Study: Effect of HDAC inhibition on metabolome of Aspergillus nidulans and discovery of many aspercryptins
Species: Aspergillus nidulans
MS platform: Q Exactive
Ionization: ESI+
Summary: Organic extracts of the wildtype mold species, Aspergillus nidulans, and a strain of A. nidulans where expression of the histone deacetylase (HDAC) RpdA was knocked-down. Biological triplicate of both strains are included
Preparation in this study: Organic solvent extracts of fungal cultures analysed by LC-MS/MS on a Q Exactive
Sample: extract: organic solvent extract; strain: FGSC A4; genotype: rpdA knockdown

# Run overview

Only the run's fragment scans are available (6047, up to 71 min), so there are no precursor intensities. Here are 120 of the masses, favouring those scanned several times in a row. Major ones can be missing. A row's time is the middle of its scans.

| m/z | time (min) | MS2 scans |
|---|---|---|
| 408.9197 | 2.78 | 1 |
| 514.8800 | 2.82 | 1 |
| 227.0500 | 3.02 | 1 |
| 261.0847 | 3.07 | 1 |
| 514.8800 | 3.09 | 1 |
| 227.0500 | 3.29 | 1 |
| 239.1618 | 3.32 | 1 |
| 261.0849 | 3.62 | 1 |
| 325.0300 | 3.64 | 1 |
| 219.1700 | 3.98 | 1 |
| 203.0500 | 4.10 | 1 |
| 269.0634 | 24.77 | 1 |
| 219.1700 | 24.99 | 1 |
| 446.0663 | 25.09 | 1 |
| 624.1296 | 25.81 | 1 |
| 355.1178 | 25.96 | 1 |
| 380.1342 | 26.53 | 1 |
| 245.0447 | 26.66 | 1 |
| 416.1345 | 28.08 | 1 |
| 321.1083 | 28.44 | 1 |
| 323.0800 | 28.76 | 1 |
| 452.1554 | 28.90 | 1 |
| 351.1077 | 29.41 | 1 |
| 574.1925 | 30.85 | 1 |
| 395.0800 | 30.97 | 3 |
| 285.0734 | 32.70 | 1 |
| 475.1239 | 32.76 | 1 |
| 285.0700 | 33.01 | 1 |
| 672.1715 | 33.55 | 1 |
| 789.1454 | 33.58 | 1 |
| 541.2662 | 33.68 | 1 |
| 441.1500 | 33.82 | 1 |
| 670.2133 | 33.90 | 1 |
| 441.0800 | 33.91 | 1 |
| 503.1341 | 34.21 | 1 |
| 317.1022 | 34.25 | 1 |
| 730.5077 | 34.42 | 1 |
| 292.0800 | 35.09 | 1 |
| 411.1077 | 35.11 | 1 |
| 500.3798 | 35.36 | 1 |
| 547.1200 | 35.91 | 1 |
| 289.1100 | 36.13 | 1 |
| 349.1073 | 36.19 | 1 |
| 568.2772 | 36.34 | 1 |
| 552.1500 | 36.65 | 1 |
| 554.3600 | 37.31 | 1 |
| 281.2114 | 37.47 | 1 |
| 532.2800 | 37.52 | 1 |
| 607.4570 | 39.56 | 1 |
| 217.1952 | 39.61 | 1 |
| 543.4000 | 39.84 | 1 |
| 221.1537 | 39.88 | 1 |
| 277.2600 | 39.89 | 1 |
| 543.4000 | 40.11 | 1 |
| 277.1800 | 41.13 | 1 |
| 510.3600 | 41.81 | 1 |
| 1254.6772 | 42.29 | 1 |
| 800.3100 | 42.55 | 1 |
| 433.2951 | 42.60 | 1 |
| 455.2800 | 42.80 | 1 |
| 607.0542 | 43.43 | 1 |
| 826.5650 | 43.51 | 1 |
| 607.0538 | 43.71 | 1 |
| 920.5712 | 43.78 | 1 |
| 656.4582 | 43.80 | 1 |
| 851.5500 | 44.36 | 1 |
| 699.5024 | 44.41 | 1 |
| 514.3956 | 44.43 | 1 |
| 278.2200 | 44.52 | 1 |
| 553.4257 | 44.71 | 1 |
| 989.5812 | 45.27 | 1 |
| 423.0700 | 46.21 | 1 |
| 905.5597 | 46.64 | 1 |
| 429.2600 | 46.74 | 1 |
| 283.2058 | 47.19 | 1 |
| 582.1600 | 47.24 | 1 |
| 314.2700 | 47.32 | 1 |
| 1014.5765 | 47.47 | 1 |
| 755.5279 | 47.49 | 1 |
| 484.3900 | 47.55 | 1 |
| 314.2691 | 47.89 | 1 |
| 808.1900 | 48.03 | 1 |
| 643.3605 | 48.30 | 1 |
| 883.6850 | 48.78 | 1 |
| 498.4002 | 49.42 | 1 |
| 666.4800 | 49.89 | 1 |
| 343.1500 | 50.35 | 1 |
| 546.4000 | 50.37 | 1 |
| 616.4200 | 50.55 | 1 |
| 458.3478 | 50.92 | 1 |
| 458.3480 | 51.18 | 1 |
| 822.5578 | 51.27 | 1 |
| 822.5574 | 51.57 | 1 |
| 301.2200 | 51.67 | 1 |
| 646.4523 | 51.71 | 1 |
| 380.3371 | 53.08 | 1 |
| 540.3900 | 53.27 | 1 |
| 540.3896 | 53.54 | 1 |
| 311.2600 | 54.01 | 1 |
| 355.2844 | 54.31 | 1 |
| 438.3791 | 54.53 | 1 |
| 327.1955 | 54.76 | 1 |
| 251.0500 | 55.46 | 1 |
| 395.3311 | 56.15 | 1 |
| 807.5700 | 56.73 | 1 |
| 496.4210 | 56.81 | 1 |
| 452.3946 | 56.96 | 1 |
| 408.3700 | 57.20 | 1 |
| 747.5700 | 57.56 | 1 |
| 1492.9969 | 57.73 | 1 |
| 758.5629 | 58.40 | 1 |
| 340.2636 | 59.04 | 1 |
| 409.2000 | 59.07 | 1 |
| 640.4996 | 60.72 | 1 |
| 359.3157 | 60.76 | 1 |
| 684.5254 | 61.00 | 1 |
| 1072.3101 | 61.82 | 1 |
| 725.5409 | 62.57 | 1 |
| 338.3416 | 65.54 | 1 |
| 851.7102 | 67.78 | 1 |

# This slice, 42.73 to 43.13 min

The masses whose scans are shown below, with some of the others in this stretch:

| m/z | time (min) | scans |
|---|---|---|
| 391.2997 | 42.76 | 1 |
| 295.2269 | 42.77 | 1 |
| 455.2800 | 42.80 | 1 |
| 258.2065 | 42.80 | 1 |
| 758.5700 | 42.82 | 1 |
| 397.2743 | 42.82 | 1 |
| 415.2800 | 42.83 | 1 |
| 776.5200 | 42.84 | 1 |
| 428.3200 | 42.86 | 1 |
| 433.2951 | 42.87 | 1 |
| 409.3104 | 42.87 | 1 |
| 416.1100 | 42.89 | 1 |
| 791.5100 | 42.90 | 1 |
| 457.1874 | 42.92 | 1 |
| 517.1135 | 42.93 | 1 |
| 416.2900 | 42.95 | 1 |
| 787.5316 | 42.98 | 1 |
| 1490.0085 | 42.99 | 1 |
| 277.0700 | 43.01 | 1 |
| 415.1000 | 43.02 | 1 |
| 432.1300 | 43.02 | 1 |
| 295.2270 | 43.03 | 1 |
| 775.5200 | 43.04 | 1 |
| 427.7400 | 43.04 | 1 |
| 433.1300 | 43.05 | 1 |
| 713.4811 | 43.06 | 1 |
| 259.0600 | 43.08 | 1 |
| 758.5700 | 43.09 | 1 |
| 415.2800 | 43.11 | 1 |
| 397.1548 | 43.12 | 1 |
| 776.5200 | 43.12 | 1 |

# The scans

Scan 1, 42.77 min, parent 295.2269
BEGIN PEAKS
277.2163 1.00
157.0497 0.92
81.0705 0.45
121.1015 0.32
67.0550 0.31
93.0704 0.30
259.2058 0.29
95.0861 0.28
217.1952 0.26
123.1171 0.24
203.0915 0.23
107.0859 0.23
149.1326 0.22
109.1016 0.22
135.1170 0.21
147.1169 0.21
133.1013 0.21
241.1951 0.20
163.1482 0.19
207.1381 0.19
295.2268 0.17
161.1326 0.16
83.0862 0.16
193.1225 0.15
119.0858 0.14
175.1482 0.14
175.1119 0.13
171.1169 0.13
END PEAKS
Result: The ion is C18H31O3+. Estimated probability 1.00.
Annotated peaks:
- 67.0550: C5H7+
- 81.0705: C6H9+
- 83.0862: C6H11+
- 93.0704: C7H9+
- 95.0861: C7H11+
- 107.0859: C8H11+
- 109.1016: C8H13+
- 119.0858: C9H11+
- 121.1015: C9H13+
- 123.1171: C9H15+
- 133.1013: C10H13+
- 135.1170: C10H15+
- 147.1169: C11H15+
- 149.1326: C11H17+
- 161.1326: C12H17+
- 163.1482: C12H19+
- 175.1482: C13H19+
- 193.1225: C12H17O2+
- 207.1381: C13H19O2+ loss of C5H12O
- 217.1952: C16H25+ loss of C2H6O3
- 241.1951: C18H25+ loss of 3 H2O
- 259.2058: C18H27O+ loss of 2 H2O
- 277.2163: C18H29O2+ loss of H2O
- 295.2268: C18H31O3+ (precursor)

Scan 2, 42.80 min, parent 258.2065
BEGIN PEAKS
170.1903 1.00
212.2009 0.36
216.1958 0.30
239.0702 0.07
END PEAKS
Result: Ion C14H28NO3+, likely [M+H]+ of C14H27NO3; structure open. Estimated probability 1.00.
Annotated peaks:
- 170.1903: C11H24N+ loss of C3H4O3
- 212.2009: C13H26NO+ loss of CH2O2
- 216.1958: C12H26NO2+ loss of C2H2O
Possible structures for C14H27NO3 [M+H]+ (probability):
- 2-acetamidododecanoic acid, CCCCCCCCCCC(NC(C)=O)C(=O)O, p=43%
- something else, p=57%

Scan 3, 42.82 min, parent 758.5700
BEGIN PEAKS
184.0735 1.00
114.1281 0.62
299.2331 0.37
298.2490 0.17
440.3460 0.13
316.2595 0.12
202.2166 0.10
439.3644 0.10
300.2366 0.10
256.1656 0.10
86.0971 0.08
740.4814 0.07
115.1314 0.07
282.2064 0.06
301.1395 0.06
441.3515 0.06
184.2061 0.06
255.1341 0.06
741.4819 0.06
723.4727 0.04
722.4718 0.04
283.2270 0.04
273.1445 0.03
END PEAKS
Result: Lipid: PC 34:2 (C42H80NO8P, [M+H]+).
Annotated peaks:
- 86.0971: C5H12N+
- 114.1281: C7H16N+
- 184.0735: C5H15NO4P+
- 184.2061: C12H26N+
- 202.2166: C12H28NO+
- 282.2064: C16H28NO3+
- 283.2270: C17H31O3+

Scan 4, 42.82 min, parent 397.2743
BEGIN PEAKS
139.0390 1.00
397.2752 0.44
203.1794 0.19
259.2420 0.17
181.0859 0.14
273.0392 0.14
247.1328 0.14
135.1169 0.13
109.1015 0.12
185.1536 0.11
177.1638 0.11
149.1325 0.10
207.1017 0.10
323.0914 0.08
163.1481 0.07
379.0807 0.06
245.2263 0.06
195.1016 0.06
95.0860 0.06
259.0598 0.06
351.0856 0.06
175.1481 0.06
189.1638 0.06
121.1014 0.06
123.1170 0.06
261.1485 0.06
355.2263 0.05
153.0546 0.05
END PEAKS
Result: The ion is C26H37O3+. Estimated probability 1.00.
Annotated peaks:
- 95.0860: C7H11+
- 109.1015: C8H13+
- 121.1014: C9H13+
- 123.1170: C9H15+
- 135.1169: C10H15+
- 139.0390: C7H7O3+
- 149.1325: C11H17+
- 153.0546: C8H9O3+
- 163.1481: C12H19+
- 175.1481: C13H19+
- 177.1638: C13H21+
- 181.0859: C10H13O3+
- 185.1536: C11H21O2+
- 189.1638: C14H21+
- 195.1016: C11H15O3+
- 203.1794: C15H23+
- 207.1017: C12H15O3+
- 245.2263: C18H29+
- 247.1328: C15H19O3+
- 259.2420: C19H31+
- 261.1485: C16H21O3+
- 397.2752: C26H37O3+ (precursor)

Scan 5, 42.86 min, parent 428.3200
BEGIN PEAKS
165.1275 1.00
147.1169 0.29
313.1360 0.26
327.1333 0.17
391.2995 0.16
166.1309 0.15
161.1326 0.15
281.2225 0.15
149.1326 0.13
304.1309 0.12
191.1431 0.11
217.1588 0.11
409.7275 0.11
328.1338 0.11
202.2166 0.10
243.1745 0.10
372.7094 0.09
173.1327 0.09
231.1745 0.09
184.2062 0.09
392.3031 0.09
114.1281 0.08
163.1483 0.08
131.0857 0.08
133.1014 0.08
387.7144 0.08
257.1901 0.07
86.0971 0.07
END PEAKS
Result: Low-mass fragments fit 173.1327 C13H17+, 165.1275 C11H17O+, 163.1483 C12H19+, 161.1326 C12H17+, 149.1326 C11H17+, 147.1169 C11H15+, 133.1014 C10H13+, 131.0857 C10H11+, 114.1281 C7H16N+, 86.0971 C5H12N+. Tentative formulas, best first: C24H46NO3S+ 0.24.

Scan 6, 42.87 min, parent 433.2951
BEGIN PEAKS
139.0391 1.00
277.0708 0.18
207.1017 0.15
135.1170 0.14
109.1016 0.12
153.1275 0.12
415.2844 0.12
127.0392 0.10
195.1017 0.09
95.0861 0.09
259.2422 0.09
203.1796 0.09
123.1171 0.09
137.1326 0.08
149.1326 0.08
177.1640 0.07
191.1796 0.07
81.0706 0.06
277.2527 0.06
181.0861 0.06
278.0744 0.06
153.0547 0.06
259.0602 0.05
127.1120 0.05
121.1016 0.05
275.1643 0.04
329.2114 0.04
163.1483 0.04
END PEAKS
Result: The ion is C26H41O5+. Estimated probability 1.00.
Annotated peaks:
- 81.0706: C6H9+
- 95.0861: C7H11+
- 109.1016: C8H13+
- 121.1016: C9H13+
- 123.1171: C9H15+
- 127.0392: C6H7O3+
- 127.1120: C8H15O+
- 135.1170: C10H15+
- 137.1326: C10H17+
- 139.0391: C7H7O3+
- 149.1326: C11H17+
- 153.0547: C8H9O3+
- 153.1275: C10H17O+
- 177.1640: C13H21+
- 181.0861: C10H13O3+
- 191.1796: C14H23+
- 195.1017: C11H15O3+
- 203.1796: C15H23+
- 207.1017: C12H15O3+
- 259.2422: C19H31+
- 275.1643: C17H23O3+
- 277.2527: C19H33O+
- 329.2114: C21H29O3+
- 415.2844: C26H39O4+ loss of H2O

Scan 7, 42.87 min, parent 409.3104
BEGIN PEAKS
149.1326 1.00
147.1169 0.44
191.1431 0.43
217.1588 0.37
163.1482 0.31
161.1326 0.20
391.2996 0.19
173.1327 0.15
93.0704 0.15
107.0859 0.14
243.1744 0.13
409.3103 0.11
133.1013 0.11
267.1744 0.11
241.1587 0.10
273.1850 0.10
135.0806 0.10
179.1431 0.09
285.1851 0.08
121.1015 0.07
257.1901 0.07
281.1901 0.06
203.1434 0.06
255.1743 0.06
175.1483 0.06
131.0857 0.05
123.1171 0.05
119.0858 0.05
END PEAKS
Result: The ion is C28H41O2+. Estimated probability 0.99.
Annotated peaks:
- 93.0704: C7H9+
- 107.0859: C8H11+
- 119.0858: C9H11+
- 121.1015: C9H13+
- 123.1171: C9H15+
- 131.0857: C10H11+
- 133.1013: C10H13+
- 135.0806: C9H11O+
- 147.1169: C11H15+
- 149.1326: C11H17+
- 161.1326: C12H17+
- 163.1482: C12H19+
- 173.1327: C13H17+
- 175.1483: C13H19+
- 179.1431: C12H19O+
- 191.1431: C13H19O+
- 203.1434: C14H19O+
- 217.1588: C15H21O+
- 241.1587: C17H21O+
- 243.1744: C17H23O+
- 255.1743: C18H23O+
- 257.1901: C18H25O+
- 267.1744: C19H23O+
- 273.1850: C18H25O2+
- 281.1901: C20H25O+
- 285.1851: C19H25O2+
- 391.2996: C28H39O+ loss of H2O
- 409.3103: C28H41O2+ (precursor)

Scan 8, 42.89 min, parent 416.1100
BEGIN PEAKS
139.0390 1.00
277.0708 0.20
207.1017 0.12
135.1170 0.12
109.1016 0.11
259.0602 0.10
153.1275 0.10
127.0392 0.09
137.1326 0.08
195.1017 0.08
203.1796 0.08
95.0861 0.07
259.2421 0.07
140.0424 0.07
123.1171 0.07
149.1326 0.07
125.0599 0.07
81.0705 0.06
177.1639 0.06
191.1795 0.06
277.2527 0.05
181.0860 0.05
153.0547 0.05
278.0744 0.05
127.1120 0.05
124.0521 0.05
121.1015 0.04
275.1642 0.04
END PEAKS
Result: Low-mass fragments fit 153.1275 C10H17O+, 149.1326 C11H17+, 139.0390 C7H7O3+, 137.1326 C10H17+, 135.1170 C10H15+, 127.0392 C6H7O3+, 125.0599 C7H9O2+, 123.1171 C9H15+, 109.1016 C8H13+, 95.0861 C7H11+, 81.0705 C6H9+. Tentative formulas, best first: C17H23NO9P+ 0.49; C14H23N3NaO8S+ 0.24.

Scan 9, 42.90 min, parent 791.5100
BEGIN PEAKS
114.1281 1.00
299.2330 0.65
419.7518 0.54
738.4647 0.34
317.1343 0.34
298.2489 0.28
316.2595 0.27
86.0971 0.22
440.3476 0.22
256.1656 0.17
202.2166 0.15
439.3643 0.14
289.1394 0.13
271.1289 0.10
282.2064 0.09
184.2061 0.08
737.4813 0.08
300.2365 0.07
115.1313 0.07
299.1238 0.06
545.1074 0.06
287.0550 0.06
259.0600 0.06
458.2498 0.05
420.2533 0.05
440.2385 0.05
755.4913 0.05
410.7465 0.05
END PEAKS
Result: Low-mass fragments fit 114.1281 C7H16N+, 86.0971 C5H12N+. Commonly read as 86.0971 (leucine or isoleucine immonium), though other structures fit.

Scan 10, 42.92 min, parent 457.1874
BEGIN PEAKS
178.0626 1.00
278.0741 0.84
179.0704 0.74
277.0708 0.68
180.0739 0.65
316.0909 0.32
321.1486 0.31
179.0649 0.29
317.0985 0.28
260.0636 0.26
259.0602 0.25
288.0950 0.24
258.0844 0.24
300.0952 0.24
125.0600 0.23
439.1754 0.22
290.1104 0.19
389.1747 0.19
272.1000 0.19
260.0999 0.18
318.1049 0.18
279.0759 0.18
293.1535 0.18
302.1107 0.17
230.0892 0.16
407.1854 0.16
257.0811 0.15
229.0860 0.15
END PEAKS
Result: Low-mass fragments fit 125.0600 C7H9O2+.

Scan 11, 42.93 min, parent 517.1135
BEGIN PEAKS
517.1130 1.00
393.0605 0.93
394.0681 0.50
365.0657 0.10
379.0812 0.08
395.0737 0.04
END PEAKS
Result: Ion C28H21O10+, likely [M+H]+ of C28H20O10; structure open. Estimated probability 0.97.
Annotated peaks:
- 365.0657: C20H13O7+
- 379.0812: C21H15O7+
- 393.0605: C21H13O8+
- 517.1130: C28H21O10+ (precursor)

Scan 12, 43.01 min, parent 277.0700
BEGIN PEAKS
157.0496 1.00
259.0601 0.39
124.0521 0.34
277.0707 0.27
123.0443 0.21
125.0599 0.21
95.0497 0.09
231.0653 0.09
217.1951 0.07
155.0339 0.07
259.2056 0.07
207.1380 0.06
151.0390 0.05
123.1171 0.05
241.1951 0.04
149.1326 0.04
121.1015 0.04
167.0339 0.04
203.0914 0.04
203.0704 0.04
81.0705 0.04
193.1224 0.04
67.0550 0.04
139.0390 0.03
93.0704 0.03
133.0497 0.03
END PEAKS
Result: The ion is best explained as C14H13O6+.
Annotated peaks:
- 95.0497: C6H7O+
- 123.0443: C7H7O2+
- 124.0521: C7H8O2+•
- 125.0599: C7H9O2+
- 151.0390: C8H7O3+
- 155.0339: C7H7O4+
- 157.0496: C7H9O4+
- 231.0653: C13H11O4+ loss of CH2O2
- 259.0601: C14H11O5+ loss of H2O
- 277.0707: C14H13O6+ (precursor)

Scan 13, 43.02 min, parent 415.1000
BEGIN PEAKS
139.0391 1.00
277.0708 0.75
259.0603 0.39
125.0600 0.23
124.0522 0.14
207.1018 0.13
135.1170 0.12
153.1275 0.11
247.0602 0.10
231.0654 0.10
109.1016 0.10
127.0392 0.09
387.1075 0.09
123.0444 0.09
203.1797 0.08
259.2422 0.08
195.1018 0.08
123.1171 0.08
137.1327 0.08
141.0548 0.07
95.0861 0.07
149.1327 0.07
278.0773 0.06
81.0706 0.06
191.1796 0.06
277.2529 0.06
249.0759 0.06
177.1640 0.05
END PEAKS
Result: Low-mass fragments fit 153.1275 C10H17O+, 149.1327 C11H17+, 141.0548 C7H9O3+, 139.0391 C7H7O3+, 137.1327 C10H17+, 135.1170 C10H15+, 127.0392 C6H7O3+, 125.0600 C7H9O2+, 123.1171 C9H15+, 123.0444 C7H7O2+, 109.1016 C8H13+, 95.0861 C7H11+, 81.0706 C6H9+. Tentative formulas, best first: C19H20NaO9+ 0.47; C16H19N2O11+ 0.27; C17H23N2O6S2+ 0.19.

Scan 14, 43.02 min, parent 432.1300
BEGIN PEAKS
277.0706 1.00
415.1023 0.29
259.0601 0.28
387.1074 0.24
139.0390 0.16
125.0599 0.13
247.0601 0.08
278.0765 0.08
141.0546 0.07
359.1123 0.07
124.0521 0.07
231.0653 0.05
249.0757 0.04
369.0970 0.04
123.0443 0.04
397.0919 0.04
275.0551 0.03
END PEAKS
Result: Ion C21H22NO9+, likely [M+NH4]+ of C21H18O9; structure open. Estimated probability 0.98.
Annotated peaks:
- 123.0443: C7H7O2+
- 125.0599: C7H9O2+
- 139.0390: C7H7O3+
- 141.0546: C7H9O3+
- 231.0653: C13H11O4+
- 247.0601: C13H11O5+
- 249.0757: C13H13O5+
- 259.0601: C14H11O5+
- 277.0706: C14H13O6+
- 369.0970: C20H17O7+ loss of CH5NO2
- 387.1074: C20H19O8+ loss of CH3NO
- 415.1023: C21H19O9+ loss of NH3

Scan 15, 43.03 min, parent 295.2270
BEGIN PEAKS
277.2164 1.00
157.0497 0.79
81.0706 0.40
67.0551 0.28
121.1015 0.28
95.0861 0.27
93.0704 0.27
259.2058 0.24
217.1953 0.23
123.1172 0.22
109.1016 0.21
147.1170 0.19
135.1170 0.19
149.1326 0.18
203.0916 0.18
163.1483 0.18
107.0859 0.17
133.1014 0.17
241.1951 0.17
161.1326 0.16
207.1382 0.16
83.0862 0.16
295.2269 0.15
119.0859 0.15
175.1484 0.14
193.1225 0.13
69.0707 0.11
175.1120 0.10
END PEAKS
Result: The ion is C18H31O3+. Estimated probability 1.00.
Annotated peaks:
- 67.0551: C5H7+
- 69.0707: C5H9+
- 81.0706: C6H9+
- 83.0862: C6H11+
- 93.0704: C7H9+
- 95.0861: C7H11+
- 107.0859: C8H11+
- 109.1016: C8H13+
- 119.0859: C9H11+
- 121.1015: C9H13+
- 123.1172: C9H15+
- 133.1014: C10H13+
- 135.1170: C10H15+
- 147.1170: C11H15+
- 149.1326: C11H17+
- 161.1326: C12H17+
- 163.1483: C12H19+
- 175.1484: C13H19+
- 193.1225: C12H17O2+
- 207.1382: C13H19O2+ loss of C5H12O
- 217.1953: C16H25+ loss of C2H6O3
- 241.1951: C18H25+ loss of 3 H2O
- 259.2058: C18H27O+ loss of 2 H2O
- 277.2164: C18H29O2+ loss of H2O
- 295.2269: C18H31O3+ (precursor)

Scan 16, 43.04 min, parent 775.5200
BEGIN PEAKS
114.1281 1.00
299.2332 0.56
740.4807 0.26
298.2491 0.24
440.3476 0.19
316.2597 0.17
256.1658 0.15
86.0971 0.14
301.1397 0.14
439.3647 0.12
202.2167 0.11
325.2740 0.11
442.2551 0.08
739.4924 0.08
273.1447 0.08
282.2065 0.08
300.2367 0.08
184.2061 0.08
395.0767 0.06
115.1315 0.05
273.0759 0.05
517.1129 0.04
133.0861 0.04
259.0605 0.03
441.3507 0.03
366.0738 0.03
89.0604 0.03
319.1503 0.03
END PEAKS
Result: Low-mass fragments fit 114.1281 C7H16N+, 86.0971 C5H12N+.

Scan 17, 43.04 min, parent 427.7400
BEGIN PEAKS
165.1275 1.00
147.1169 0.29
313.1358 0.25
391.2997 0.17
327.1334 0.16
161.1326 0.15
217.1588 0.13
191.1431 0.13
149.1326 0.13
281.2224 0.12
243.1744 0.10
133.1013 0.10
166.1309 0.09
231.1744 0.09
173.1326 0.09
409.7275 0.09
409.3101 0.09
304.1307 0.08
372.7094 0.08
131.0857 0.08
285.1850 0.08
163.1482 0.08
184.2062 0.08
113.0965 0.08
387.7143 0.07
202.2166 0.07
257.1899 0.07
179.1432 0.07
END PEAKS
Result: Low-mass fragments fit 173.1326 C13H17+, 165.1275 C11H17O+, 163.1482 C12H19+, 161.1326 C12H17+, 149.1326 C11H17+, 147.1169 C11H15+, 133.1013 C10H13+, 131.0857 C10H11+, 113.0965 C7H13O+.

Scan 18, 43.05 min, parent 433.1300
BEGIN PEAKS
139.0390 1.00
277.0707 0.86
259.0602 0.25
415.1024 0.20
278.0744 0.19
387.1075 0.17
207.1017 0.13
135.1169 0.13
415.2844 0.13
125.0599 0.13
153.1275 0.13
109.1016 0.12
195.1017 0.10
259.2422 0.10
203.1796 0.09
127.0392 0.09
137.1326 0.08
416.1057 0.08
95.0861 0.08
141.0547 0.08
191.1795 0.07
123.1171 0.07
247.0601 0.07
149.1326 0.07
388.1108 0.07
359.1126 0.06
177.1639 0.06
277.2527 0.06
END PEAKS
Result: Low-mass fragments fit 153.1275 C10H17O+, 149.1326 C11H17+, 141.0547 C7H9O3+, 139.0390 C7H7O3+, 137.1326 C10H17+, 135.1169 C10H15+, 127.0392 C6H7O3+, 125.0599 C7H9O2+, 123.1171 C9H15+, 109.1016 C8H13+, 95.0861 C7H11+.

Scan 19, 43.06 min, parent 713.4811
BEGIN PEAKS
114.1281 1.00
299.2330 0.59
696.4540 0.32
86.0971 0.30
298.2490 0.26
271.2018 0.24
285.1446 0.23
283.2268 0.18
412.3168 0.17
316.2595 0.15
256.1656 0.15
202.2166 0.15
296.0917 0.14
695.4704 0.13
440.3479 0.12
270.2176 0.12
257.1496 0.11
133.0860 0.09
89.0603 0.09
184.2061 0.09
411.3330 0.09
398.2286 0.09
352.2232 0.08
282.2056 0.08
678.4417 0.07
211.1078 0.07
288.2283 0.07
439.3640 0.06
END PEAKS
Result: Ion formula probably C35H65N6O9+. Estimated probability 0.59.
Annotated peaks:
- 86.0971: C5H12N+
- 114.1281: C7H16N+
- 184.2061: C12H26N+
- 202.2166: C12H28NO+
- 211.1078: C10H15N2O3+
- 256.1656: C12H22N3O3+
- 257.1496: C12H21N2O4+
- 270.2176: C14H28N3O2+
- 271.2018: C14H27N2O3+
- 283.2268: C17H31O3+
- 285.1446: C13H21N2O5+
- 288.2283: C14H30N3O3+
- 298.2490: C16H32N3O2+
- 299.2330: C16H31N2O3+
- 411.3330: C22H43N4O3+
- 412.3168: C20H40N6O3+•
- 440.3479: C22H44N6O3+•
- 695.4704: C35H63N6O8+ loss of H2O
- 696.4540: C35H62N5O9+ loss of NH3

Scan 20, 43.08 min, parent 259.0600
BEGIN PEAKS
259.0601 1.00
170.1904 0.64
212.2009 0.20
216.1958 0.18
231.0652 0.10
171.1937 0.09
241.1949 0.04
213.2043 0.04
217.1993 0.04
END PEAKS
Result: Precursor loses CO to 231.0652.

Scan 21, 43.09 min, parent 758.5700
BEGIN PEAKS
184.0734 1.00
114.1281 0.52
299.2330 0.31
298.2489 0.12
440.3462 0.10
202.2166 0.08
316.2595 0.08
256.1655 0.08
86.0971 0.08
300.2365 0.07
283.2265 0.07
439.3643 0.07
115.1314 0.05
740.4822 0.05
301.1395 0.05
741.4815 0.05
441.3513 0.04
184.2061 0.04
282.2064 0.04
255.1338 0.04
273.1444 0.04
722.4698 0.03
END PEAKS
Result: Fragments are those of a phosphatidylcholine. Mass fits PC 34:2, C42H80NO8P, as [M+H]+. Sum composition; the individual chains are not resolved.
Annotated peaks:
- 86.0971: C5H12N+
- 114.1281: C7H16N+
- 184.0734: C5H15NO4P+
- 184.2061: C12H26N+
- 202.2166: C12H28NO+
- 282.2064: C16H28NO3+

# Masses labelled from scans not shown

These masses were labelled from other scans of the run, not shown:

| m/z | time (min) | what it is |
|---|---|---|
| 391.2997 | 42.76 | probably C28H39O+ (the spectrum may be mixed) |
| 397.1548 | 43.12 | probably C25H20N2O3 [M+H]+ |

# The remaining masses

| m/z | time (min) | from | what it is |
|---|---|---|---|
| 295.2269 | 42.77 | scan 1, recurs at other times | C18H31O3+ (perhaps background, or a peak's tail) |
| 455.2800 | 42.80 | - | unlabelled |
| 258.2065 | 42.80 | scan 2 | probably C14H27NO3 [M+H]+ |
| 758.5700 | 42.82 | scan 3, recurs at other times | PC 34:2, C42H80NO8P [M+H]+ (perhaps background, or a peak's tail) |
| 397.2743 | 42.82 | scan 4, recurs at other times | C26H37O3+ (perhaps background, or a peak's tail) |
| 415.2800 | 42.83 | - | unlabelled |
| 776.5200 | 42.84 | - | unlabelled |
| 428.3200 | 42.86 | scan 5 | unlabelled |
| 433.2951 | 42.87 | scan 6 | C26H41O5+ |
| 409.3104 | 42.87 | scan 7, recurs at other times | C28H41O2+ (perhaps background, or a peak's tail) |
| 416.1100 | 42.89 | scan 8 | unlabelled |
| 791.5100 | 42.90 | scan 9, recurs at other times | unlabelled (perhaps background, or a peak's tail) |
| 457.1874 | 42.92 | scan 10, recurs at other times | unlabelled (perhaps background, or a peak's tail) |
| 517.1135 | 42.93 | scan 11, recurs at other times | probably C28H20O10 [M+H]+ (perhaps background, or a peak's tail) |
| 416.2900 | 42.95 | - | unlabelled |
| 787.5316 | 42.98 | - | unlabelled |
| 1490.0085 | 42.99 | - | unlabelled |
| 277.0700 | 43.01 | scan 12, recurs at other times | C14H13O6+ (perhaps background, or a peak's tail) |
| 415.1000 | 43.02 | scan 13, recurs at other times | unlabelled (perhaps background, or a peak's tail) |
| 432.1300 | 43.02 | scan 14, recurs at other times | probably C21H18O9 [M+NH4]+ (perhaps background, or a peak's tail) |
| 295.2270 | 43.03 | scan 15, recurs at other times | C18H31O3+ (perhaps background, or a peak's tail) |
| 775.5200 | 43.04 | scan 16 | unlabelled |
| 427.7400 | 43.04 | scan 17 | unlabelled |
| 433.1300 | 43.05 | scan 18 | unlabelled |
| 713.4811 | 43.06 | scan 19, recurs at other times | tentatively C35H65N6O9+ (perhaps background, or a peak's tail) |
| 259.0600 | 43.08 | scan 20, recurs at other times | unlabelled (perhaps background, or a peak's tail) |
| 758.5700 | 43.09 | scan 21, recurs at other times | PC 34:2, C42H80NO8P [M+H]+ (perhaps background, or a peak's tail) |
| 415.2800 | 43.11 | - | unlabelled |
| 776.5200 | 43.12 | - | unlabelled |